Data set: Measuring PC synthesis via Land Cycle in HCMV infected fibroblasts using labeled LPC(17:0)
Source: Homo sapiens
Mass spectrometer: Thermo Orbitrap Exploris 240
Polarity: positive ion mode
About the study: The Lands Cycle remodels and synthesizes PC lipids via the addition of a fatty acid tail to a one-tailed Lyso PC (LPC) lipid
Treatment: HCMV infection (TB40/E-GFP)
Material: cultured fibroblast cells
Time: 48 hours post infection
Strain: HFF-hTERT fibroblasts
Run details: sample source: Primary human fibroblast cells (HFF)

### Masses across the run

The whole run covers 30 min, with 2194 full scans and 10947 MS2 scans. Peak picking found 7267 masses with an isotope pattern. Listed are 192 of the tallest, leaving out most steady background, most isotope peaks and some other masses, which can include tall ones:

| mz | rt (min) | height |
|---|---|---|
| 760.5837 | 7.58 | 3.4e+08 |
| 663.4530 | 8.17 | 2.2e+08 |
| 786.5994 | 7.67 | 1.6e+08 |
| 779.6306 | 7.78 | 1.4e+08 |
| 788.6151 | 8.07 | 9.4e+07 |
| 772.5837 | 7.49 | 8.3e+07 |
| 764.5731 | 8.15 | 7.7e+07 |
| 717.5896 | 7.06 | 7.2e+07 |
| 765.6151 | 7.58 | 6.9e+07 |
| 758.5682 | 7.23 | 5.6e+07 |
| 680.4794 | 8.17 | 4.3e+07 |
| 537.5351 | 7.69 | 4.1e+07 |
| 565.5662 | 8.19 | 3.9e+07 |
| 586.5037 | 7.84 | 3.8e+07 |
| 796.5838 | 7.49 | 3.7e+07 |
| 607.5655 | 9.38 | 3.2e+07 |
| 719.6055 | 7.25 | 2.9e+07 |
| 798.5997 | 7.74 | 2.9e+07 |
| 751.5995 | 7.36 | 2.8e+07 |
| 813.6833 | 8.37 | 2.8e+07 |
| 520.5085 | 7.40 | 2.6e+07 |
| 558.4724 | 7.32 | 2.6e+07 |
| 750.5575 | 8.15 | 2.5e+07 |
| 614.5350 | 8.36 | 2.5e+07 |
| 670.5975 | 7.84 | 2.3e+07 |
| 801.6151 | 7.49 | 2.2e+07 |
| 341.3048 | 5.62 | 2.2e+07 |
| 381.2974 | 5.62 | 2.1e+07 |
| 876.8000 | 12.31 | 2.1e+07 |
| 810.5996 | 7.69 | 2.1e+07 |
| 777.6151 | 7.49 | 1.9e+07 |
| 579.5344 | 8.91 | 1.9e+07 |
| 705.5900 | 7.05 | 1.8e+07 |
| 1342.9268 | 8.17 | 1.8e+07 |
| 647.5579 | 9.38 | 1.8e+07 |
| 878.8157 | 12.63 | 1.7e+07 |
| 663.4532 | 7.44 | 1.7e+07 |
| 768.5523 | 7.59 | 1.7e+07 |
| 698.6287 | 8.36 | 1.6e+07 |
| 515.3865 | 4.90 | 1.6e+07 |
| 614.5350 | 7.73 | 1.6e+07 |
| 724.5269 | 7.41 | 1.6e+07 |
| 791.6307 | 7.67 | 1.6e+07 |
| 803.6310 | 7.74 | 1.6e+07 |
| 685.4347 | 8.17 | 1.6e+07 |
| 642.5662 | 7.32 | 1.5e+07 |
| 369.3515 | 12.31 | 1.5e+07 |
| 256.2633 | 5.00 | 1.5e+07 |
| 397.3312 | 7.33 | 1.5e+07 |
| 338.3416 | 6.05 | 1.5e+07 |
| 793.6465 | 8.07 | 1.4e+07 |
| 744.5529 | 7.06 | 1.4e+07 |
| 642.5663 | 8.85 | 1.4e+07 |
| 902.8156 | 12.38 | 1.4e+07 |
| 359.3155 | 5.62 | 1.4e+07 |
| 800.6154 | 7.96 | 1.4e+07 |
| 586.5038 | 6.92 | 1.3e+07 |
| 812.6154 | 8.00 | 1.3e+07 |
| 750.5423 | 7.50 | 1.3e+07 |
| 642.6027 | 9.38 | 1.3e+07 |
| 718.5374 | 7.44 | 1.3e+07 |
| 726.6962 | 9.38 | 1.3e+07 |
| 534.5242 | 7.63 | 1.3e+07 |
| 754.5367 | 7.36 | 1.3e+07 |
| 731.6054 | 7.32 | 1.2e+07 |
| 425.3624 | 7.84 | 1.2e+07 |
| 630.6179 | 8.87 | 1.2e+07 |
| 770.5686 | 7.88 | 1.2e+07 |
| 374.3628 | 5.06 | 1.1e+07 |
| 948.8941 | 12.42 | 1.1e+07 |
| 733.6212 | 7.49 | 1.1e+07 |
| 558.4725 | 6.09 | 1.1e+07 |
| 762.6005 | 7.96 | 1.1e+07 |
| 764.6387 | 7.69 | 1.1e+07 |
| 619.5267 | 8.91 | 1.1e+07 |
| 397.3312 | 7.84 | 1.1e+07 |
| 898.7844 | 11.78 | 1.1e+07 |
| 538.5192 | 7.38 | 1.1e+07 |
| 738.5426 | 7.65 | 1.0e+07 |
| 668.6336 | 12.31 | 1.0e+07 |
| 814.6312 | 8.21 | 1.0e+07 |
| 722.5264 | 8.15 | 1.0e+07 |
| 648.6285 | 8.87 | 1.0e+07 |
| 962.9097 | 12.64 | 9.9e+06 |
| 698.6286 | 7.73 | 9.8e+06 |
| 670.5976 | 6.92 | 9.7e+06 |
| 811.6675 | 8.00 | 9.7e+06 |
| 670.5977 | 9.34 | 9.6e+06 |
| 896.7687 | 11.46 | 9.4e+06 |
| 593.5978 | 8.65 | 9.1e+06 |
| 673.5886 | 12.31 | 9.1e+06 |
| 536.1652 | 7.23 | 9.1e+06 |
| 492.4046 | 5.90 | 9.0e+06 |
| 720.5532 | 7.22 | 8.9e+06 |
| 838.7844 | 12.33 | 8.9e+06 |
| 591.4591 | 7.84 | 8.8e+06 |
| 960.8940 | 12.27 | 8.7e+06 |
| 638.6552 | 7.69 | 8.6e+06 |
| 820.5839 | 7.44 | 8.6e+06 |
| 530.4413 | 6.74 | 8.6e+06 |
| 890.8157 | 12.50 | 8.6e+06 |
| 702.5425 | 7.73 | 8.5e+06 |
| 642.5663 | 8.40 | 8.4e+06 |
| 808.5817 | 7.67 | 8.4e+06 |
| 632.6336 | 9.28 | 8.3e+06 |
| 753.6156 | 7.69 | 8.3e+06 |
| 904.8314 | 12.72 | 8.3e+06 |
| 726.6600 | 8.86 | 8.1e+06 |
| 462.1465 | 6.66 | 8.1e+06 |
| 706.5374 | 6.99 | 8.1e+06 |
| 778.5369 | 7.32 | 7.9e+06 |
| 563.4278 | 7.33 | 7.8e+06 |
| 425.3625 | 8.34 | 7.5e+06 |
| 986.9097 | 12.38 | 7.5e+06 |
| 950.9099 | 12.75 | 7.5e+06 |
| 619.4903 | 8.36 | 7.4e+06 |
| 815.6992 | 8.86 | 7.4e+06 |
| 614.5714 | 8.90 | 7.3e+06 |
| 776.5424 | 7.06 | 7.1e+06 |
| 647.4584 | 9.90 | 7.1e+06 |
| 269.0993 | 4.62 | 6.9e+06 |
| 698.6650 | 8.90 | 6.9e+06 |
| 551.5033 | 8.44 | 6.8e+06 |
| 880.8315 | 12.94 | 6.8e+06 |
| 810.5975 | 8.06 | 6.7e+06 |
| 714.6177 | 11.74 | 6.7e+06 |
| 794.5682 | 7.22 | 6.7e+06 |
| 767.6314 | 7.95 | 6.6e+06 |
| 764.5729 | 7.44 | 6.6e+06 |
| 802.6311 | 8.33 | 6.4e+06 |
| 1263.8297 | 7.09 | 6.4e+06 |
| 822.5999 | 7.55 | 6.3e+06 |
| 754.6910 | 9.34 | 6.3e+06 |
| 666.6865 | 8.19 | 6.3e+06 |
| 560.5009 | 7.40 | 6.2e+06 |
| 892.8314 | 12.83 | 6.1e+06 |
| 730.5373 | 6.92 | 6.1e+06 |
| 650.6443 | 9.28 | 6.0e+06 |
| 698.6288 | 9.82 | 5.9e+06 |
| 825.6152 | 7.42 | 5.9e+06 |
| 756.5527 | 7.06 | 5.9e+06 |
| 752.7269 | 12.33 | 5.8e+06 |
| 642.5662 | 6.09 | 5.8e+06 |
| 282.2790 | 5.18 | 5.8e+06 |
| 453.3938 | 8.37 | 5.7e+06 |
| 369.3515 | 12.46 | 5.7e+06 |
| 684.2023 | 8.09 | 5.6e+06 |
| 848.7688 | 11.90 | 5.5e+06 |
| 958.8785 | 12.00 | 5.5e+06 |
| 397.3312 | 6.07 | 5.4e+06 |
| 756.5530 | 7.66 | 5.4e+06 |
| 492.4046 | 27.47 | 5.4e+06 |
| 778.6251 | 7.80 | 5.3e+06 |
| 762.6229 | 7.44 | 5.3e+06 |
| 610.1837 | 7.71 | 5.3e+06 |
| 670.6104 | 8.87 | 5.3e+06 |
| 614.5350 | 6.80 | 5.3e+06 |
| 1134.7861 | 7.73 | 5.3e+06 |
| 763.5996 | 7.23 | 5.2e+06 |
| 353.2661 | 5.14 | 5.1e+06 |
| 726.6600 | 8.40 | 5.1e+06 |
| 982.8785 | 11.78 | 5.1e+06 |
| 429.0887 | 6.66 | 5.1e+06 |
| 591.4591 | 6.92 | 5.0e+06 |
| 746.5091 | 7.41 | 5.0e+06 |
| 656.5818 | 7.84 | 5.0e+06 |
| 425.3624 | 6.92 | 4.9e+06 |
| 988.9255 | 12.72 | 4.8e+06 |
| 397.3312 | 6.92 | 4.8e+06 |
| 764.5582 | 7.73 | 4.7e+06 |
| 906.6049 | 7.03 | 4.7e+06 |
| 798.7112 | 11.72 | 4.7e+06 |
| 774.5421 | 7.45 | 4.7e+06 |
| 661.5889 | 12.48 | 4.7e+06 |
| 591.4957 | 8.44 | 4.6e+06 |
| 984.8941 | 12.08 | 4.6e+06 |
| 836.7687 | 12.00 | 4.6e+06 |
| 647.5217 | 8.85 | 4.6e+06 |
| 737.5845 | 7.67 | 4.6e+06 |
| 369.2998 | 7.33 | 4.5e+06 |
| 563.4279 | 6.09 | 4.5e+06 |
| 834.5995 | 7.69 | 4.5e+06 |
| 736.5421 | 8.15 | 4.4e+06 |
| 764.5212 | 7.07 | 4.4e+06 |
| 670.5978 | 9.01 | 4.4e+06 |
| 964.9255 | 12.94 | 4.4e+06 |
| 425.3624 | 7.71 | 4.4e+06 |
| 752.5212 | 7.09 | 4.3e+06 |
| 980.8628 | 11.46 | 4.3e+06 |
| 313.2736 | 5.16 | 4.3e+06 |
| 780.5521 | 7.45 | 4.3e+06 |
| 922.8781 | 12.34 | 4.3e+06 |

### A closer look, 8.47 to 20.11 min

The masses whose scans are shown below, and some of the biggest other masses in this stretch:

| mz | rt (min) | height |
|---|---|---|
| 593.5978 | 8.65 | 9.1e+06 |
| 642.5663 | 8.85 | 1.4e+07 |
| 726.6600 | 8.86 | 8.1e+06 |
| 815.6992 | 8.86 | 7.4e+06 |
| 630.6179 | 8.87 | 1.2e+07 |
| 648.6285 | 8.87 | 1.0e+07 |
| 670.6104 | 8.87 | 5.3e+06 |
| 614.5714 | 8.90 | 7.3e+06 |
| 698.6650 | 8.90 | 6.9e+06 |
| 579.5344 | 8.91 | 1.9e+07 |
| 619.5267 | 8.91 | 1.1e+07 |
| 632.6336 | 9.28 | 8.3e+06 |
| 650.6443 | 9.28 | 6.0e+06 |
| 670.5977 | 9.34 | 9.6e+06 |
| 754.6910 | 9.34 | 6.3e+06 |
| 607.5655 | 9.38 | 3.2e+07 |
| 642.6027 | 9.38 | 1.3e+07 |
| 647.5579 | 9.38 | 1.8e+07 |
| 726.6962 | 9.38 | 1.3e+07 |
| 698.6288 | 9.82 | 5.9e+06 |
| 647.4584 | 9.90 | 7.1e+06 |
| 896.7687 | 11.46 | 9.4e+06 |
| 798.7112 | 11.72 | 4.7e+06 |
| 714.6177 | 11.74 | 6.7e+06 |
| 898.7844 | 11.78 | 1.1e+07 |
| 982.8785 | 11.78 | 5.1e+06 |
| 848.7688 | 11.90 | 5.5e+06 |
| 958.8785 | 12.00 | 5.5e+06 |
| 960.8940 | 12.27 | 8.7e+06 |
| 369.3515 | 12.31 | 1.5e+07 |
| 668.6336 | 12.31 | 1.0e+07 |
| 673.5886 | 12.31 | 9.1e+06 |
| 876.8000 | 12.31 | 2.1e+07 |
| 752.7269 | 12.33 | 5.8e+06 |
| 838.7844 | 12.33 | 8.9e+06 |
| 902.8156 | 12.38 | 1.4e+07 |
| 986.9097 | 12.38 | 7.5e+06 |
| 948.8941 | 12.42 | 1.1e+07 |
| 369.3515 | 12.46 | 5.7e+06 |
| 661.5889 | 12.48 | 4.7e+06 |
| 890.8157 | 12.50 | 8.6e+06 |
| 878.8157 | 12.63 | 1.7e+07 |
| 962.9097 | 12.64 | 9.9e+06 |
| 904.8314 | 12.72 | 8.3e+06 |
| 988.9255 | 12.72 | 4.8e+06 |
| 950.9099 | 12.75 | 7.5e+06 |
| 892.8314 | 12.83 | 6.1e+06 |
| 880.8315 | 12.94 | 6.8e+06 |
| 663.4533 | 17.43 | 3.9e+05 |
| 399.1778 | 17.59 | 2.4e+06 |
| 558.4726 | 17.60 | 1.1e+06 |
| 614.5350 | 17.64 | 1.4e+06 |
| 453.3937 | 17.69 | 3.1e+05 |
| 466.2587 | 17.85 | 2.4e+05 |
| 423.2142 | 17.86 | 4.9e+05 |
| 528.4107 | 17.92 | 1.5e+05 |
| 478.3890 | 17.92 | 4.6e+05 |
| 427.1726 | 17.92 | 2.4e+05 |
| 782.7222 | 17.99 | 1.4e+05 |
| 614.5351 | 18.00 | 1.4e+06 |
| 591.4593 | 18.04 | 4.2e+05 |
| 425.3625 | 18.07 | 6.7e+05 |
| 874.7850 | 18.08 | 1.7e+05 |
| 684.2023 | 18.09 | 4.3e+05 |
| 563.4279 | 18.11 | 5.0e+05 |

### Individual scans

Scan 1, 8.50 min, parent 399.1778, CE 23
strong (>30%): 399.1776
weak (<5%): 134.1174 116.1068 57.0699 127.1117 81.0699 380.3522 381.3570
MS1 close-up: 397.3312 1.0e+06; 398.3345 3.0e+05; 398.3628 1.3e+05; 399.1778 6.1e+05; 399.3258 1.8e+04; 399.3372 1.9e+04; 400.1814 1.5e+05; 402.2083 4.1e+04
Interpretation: Best ion formula, uncertain: C21H28NaO6+. This ion alone may not settle the call.

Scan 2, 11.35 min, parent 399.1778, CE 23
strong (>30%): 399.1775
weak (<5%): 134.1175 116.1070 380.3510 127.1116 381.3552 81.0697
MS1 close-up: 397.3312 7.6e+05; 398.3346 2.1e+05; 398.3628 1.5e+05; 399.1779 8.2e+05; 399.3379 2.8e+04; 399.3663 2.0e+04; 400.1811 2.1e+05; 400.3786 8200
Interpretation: Best ion formula, uncertain: C21H28NaO6+. This ion alone may not settle the call.

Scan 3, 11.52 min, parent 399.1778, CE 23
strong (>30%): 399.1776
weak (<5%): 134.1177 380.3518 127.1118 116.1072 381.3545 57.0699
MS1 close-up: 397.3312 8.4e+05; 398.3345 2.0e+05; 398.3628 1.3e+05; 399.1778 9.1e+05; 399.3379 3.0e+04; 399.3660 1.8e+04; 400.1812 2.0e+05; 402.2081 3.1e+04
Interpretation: Best ion formula, uncertain: C21H28NaO6+. This ion alone may not settle the call.

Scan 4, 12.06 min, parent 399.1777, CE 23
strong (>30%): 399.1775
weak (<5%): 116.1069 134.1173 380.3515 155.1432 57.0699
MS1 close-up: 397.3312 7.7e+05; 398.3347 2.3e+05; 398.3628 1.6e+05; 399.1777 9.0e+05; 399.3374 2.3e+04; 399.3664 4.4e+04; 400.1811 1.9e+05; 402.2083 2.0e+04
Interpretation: Best ion formula, uncertain: C21H28NaO6+. This ion alone may not settle the call.

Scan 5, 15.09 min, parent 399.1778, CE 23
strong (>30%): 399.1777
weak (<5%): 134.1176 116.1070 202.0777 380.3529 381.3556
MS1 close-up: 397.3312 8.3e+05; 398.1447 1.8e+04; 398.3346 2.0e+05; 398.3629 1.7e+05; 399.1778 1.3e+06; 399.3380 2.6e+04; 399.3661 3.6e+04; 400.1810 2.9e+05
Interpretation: Best ion formula, uncertain: C21H28NaO6+. This ion alone may not settle the call.

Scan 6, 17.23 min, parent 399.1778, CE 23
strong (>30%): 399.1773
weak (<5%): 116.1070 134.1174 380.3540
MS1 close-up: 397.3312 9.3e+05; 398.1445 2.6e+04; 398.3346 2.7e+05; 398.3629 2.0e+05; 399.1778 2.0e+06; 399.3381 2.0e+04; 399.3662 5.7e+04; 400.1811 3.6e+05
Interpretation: Best ion formula, uncertain: C21H28NaO6+. This ion alone may not settle the call.

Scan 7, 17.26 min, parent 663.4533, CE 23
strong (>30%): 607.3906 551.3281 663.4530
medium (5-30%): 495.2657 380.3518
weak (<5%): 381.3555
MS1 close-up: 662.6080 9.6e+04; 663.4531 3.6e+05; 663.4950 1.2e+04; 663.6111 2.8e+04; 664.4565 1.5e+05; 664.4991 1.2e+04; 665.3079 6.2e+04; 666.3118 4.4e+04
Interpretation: [M+H]+ of C42H63O4P, probably Tris(2,4-di-tert-butylphenyl)phosphate, CC(C)(C)c1ccc(OP(=O)(Oc2ccc(C(C)(C)C)cc2C(C)(C)C)Oc2ccc(C(C)(C)C)cc2C(C)(C)C)c(C(C)(C)C)c1. Class: Organic phosphoric acids and derivatives.
Chance of each structure for C42H63O4P [M+H]+: 0.78 Tris(2,4-di-tert-butylphenyl)phosphate, CC(C)(C)c1ccc(OP(=O)(Oc2ccc(C(C)(C)C)cc2C(C)(C)C)Oc2ccc(C(C)(C)C)cc2C(C)(C)C)c(C(C)(C)C)c1; 0.22 something else
Annotated peaks: 663.4530 = precursor; 607.3906 = C38H56O4P+ (loss of C4H8); 551.3281 = C34H48O4P+; 495.2657 = C30H40O4P+

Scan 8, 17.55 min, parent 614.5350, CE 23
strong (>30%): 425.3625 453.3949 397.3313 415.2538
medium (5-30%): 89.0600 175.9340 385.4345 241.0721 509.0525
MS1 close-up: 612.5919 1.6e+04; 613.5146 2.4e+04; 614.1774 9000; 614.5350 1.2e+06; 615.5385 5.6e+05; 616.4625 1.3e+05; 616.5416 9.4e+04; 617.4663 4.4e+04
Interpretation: Ion C36H72NO6+, likely [M+NH4]+ of C36H68O6; structure open. Class: Glycerolipids.
Annotated peaks: 453.3949 = C28H53O4+; 425.3625 = C26H49O4+; 397.3313 = C24H45O4+

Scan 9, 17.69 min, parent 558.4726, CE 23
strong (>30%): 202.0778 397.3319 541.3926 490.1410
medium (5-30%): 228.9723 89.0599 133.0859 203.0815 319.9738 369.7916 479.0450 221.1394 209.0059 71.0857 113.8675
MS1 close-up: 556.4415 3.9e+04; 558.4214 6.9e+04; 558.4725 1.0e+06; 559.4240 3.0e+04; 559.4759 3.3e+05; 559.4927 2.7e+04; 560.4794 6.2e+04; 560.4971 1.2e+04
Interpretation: Ion formula C32H64NO6+; adduct and structure open. A better scan would help confirm this.

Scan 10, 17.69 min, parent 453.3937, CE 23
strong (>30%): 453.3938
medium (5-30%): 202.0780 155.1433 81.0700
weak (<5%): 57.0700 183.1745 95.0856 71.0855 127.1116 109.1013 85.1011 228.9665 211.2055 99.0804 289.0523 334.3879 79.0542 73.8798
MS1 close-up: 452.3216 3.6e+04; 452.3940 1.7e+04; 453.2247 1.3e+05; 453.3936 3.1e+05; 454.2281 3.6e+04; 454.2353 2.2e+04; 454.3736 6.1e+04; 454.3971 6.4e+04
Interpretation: Ion formula C28H53O4+; adduct and structure open. May be an in-source fragment.
Annotated peaks: 453.3938 = precursor; 211.2055 = C14H27O+; 183.1745 = C12H23O+; 155.1433 = C10H19O+; 127.1116 = C8H15O+; 109.1013 = C8H13+; 99.0804 = C6H11O+; 95.0856 = C7H11+; 85.1011 = C6H13+; 81.0700 = C6H9+; 79.0542 = C6H7+; 71.0855 = C5H11+; 57.0700 = C4H9+

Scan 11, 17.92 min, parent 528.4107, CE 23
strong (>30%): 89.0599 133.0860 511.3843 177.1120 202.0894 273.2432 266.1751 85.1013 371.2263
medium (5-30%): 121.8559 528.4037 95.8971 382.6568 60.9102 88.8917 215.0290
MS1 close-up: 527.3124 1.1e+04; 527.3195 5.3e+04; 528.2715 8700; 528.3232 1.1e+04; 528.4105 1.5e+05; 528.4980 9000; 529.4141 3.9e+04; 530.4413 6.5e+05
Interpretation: Ion formula C26H58NO9+; adduct and structure open. Class: Organooxygen compounds.
Annotated peaks: 511.3843 = C26H55O9+ (loss of NH3); 273.2432 = C16H33O3+; 266.1751 = C15H24NO3+; 177.1120 = C8H17O4+; 133.0860 = C6H13O3+; 89.0599 = C4H9O2+; 85.1013 = C6H13+

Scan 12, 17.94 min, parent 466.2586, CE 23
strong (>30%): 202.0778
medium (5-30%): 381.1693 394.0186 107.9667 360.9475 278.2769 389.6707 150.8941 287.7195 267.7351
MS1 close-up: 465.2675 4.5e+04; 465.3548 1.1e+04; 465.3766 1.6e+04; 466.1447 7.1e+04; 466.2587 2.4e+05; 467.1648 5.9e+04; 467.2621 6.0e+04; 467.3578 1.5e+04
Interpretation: Ranked ion formulas (unconfirmed): C28H36NO5+, score 0.28. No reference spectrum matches.

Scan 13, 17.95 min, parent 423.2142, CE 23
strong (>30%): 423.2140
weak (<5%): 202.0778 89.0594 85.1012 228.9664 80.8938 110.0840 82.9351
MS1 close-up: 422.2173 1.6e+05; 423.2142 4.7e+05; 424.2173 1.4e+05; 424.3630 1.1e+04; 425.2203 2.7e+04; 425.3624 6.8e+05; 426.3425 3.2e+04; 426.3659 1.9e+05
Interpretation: No formula scored well. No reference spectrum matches.

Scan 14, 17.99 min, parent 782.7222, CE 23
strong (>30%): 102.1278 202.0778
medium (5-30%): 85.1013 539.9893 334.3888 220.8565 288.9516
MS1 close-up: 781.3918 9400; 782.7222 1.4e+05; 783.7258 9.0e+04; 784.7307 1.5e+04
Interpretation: Ion formula C48H96NO6+; adduct and structure open.

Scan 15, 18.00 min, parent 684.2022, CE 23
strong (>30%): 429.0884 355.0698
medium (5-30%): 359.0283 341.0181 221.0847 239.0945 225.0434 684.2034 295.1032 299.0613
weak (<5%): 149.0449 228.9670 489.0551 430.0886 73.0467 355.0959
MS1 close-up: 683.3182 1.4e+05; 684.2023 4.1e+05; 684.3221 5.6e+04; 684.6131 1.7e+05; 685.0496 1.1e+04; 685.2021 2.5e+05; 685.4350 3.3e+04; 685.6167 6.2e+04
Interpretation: Likely siloxane background ion.

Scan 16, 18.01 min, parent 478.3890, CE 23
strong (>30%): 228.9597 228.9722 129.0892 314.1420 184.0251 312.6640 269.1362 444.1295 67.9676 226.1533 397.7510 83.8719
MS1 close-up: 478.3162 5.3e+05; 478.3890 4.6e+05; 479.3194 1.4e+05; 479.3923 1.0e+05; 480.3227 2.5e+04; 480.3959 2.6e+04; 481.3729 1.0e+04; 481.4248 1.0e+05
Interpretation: Best ion formula, uncertain: C29H52NO4+. A better scan would help confirm this. Some main peaks are unassigned, so the spectrum may be mixed. The spectrum may be mixed.

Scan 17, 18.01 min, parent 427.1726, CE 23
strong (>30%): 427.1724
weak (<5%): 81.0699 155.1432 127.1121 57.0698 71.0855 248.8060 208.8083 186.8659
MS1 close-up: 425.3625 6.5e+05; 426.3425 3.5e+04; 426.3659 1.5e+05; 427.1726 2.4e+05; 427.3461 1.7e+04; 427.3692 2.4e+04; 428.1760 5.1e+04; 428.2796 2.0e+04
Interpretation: Best ion formula, uncertain: C22H28NaO7+. This ion alone may not settle the call.
Annotated peaks: 427.1724 = precursor; 155.1432 = C10H19O+; 127.1121 = C8H15O+; 81.0699 = C6H9+; 71.0855 = C5H11+; 57.0698 = C4H9+

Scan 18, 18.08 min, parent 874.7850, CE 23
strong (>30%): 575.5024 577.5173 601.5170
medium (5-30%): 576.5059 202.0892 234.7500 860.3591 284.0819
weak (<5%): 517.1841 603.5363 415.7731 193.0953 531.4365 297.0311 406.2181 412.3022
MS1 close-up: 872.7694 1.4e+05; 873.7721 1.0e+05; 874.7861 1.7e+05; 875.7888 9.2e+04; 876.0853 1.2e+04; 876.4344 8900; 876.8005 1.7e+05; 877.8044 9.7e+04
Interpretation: Level 3: TG 52:3 | C55H100O6 | [M+NH4]+.
Annotated peaks: 603.5363 = C39H71O4+; 601.5170 = C39H69O4+; 577.5173 = C37H69O4+; 575.5024 = C37H67O4+

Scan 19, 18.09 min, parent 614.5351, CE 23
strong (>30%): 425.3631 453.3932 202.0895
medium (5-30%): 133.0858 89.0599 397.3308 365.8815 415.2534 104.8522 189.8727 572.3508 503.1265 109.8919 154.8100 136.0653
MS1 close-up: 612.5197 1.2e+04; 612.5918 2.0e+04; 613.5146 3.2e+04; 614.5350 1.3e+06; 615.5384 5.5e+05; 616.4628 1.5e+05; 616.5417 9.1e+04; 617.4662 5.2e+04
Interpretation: Ion C36H72NO6+, likely [M+NH4]+ of C36H68O6; structure open. Class: Glycerolipids.
Annotated peaks: 453.3932 = C28H53O4+; 425.3631 = C26H49O4+; 397.3308 = C24H45O4+

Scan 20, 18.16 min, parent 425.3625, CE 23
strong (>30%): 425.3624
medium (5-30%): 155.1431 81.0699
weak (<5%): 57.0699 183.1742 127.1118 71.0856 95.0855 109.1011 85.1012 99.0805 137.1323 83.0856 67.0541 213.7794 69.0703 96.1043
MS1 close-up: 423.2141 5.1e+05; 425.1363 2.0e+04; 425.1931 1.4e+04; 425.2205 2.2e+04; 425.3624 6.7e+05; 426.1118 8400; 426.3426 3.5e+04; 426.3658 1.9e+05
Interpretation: Ion formula C26H49O4+; adduct and structure open. May be an in-source fragment.
Annotated peaks: 425.3624 = precursor; 183.1742 = C12H23O+; 155.1431 = C10H19O+; 137.1323 = C10H17+; 127.1118 = C8H15O+; 109.1011 = C8H13+; 99.0805 = C6H11O+; 95.0855 = C7H11+; 85.1012 = C6H13+; 83.0856 = C6H11+; 81.0699 = C6H9+; 71.0856 = C5H11+; 69.0703 = C5H9+; 67.0541 = C5H7+; 57.0699 = C4H9+

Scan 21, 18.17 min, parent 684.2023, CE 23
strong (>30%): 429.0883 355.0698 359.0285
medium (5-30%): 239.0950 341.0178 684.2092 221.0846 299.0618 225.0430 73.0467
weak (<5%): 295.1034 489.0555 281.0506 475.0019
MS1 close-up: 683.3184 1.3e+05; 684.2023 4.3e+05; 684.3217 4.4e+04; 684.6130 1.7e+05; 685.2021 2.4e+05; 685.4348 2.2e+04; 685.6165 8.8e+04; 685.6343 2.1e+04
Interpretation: Likely siloxane background ion.

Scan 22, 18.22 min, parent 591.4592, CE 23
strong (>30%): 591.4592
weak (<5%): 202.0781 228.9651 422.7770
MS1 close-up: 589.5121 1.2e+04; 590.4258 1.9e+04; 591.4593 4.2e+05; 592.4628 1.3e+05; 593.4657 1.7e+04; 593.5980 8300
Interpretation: Best ion formula, uncertain: C34H64NaO6+. A better scan would help confirm this.

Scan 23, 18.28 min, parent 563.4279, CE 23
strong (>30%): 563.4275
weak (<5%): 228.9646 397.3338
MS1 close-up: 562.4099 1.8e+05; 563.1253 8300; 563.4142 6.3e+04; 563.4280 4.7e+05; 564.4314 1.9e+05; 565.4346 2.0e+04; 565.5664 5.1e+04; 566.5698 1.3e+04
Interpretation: Best ion formula, uncertain: C32H60NaO6+. A better scan would help confirm this.

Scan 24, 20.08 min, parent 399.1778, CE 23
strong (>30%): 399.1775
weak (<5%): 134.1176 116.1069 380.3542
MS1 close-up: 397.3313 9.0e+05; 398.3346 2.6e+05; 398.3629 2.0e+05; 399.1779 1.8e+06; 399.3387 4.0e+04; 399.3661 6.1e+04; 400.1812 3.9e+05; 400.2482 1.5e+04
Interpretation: Best ion formula, uncertain: C21H28NaO6+. This ion alone may not settle the call.

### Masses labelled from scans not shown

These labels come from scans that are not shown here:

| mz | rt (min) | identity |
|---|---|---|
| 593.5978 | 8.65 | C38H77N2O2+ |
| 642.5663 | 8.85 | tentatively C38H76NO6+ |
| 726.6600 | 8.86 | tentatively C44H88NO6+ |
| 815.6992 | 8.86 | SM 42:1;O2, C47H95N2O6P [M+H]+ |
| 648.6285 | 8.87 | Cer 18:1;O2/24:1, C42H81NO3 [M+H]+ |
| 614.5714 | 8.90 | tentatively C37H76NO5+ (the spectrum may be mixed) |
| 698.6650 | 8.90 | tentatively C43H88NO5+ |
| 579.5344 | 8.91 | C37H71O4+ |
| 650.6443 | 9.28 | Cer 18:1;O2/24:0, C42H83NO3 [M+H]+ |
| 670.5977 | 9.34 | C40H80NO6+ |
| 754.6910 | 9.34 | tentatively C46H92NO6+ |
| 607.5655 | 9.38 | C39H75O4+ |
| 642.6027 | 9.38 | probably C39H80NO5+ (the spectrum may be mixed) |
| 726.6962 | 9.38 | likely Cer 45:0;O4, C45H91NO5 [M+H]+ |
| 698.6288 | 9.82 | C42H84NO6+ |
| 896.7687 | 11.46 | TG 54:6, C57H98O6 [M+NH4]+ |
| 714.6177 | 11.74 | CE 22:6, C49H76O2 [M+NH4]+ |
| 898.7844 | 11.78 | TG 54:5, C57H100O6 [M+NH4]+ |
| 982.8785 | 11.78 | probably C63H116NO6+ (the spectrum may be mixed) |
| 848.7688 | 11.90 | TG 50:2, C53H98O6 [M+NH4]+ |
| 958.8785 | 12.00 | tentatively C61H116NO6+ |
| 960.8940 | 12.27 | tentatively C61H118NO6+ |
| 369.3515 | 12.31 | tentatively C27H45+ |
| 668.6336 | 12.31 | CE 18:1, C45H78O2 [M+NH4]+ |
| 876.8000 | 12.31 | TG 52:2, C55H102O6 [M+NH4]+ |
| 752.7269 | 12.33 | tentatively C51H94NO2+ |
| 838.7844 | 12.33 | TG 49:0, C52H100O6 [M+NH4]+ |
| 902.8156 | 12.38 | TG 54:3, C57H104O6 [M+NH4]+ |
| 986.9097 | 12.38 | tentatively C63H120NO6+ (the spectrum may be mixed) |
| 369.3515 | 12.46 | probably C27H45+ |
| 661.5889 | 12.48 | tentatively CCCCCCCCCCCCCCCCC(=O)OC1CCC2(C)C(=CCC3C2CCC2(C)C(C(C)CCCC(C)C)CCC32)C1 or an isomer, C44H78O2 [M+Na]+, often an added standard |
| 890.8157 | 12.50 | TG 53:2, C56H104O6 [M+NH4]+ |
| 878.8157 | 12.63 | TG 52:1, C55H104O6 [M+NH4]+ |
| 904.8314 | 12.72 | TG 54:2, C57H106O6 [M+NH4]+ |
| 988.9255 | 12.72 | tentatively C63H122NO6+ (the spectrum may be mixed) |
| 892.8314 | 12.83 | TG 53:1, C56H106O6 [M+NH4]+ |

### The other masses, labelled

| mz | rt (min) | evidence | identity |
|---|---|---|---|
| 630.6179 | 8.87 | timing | probably [M+H-H2O]+ of the molecule that gives 648.6285 (Cer 18:1;O2/24:1) |
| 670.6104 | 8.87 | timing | probably [M+Na]+ of the molecule that gives 648.6285 (Cer 18:1;O2/24:1) |
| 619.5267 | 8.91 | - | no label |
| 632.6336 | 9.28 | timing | probably [M+H-H2O]+ of the molecule that gives 650.6443 (Cer 18:1;O2/24:0) |
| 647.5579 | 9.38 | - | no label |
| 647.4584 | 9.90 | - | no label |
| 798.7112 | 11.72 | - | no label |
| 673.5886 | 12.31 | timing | probably [M+Na]+ of the molecule that gives 668.6336 (CE 18:1) |
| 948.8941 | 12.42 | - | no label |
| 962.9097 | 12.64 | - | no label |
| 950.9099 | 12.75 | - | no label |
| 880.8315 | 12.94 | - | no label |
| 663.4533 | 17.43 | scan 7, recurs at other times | likely Tris(2,4-di-tert-butylphenyl)phosphate, C42H63O4P [M+H]+, usually a lab contaminant (perhaps background, or a peak's tail) |
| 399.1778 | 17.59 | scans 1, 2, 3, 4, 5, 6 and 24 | tentatively C21H28NaO6+ |
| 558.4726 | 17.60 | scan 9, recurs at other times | probably C32H64NO6+ (perhaps background, or a peak's tail) |
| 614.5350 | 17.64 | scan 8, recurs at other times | probably C36H68O6 [M+NH4]+ (perhaps background, or a peak's tail) |
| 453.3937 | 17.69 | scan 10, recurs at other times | C28H53O4+ (perhaps background, or a peak's tail) |
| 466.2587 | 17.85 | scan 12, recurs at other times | no label (perhaps background, or a peak's tail) |
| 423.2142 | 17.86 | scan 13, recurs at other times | no label (perhaps background, or a peak's tail) |
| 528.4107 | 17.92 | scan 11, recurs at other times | C26H58NO9+ (perhaps background, or a peak's tail) |
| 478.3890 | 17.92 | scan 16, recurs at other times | tentatively C29H52NO4+ (the spectrum may be mixed) (perhaps background, or a peak's tail) |
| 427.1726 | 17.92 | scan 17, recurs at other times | tentatively C22H28NaO7+ (perhaps background, or a peak's tail) |
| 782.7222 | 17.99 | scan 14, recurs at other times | probably C48H96NO6+ (perhaps background, or a peak's tail) |
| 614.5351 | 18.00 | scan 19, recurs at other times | probably C36H68O6 [M+NH4]+ (perhaps background, or a peak's tail) |
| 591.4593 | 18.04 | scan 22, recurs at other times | tentatively C34H64NaO6+ (perhaps background, or a peak's tail) |
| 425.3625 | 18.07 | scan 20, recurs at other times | C26H49O4+ (perhaps background, or a peak's tail) |
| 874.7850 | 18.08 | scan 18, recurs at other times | TG 52:3, C55H100O6 [M+NH4]+ (perhaps background, or a peak's tail) |
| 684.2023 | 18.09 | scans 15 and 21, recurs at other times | probably a siloxane background ion (perhaps background, or a peak's tail) |
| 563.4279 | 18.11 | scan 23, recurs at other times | tentatively C32H60NaO6+ (perhaps background, or a peak's tail) |

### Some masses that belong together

- At 8.87 min, 3 masses probably come from one molecule, Cer 18:1;O2/24:1 (C42H81NO3): 648.6285 [M+H]+, 670.6104 [M+Na]+ and 630.6179 [M+H-H2O]+.
- At 9.28 min, 2 masses probably come from one molecule, Cer 18:1;O2/24:0 (C42H83NO3): 650.6443 [M+H]+ and 632.6336 [M+H-H2O]+.
- At 12.31 min, 2 masses probably come from one molecule, CE 18:1 (C45H78O2): 668.6336 [M+NH4]+ and 673.5886 [M+Na]+.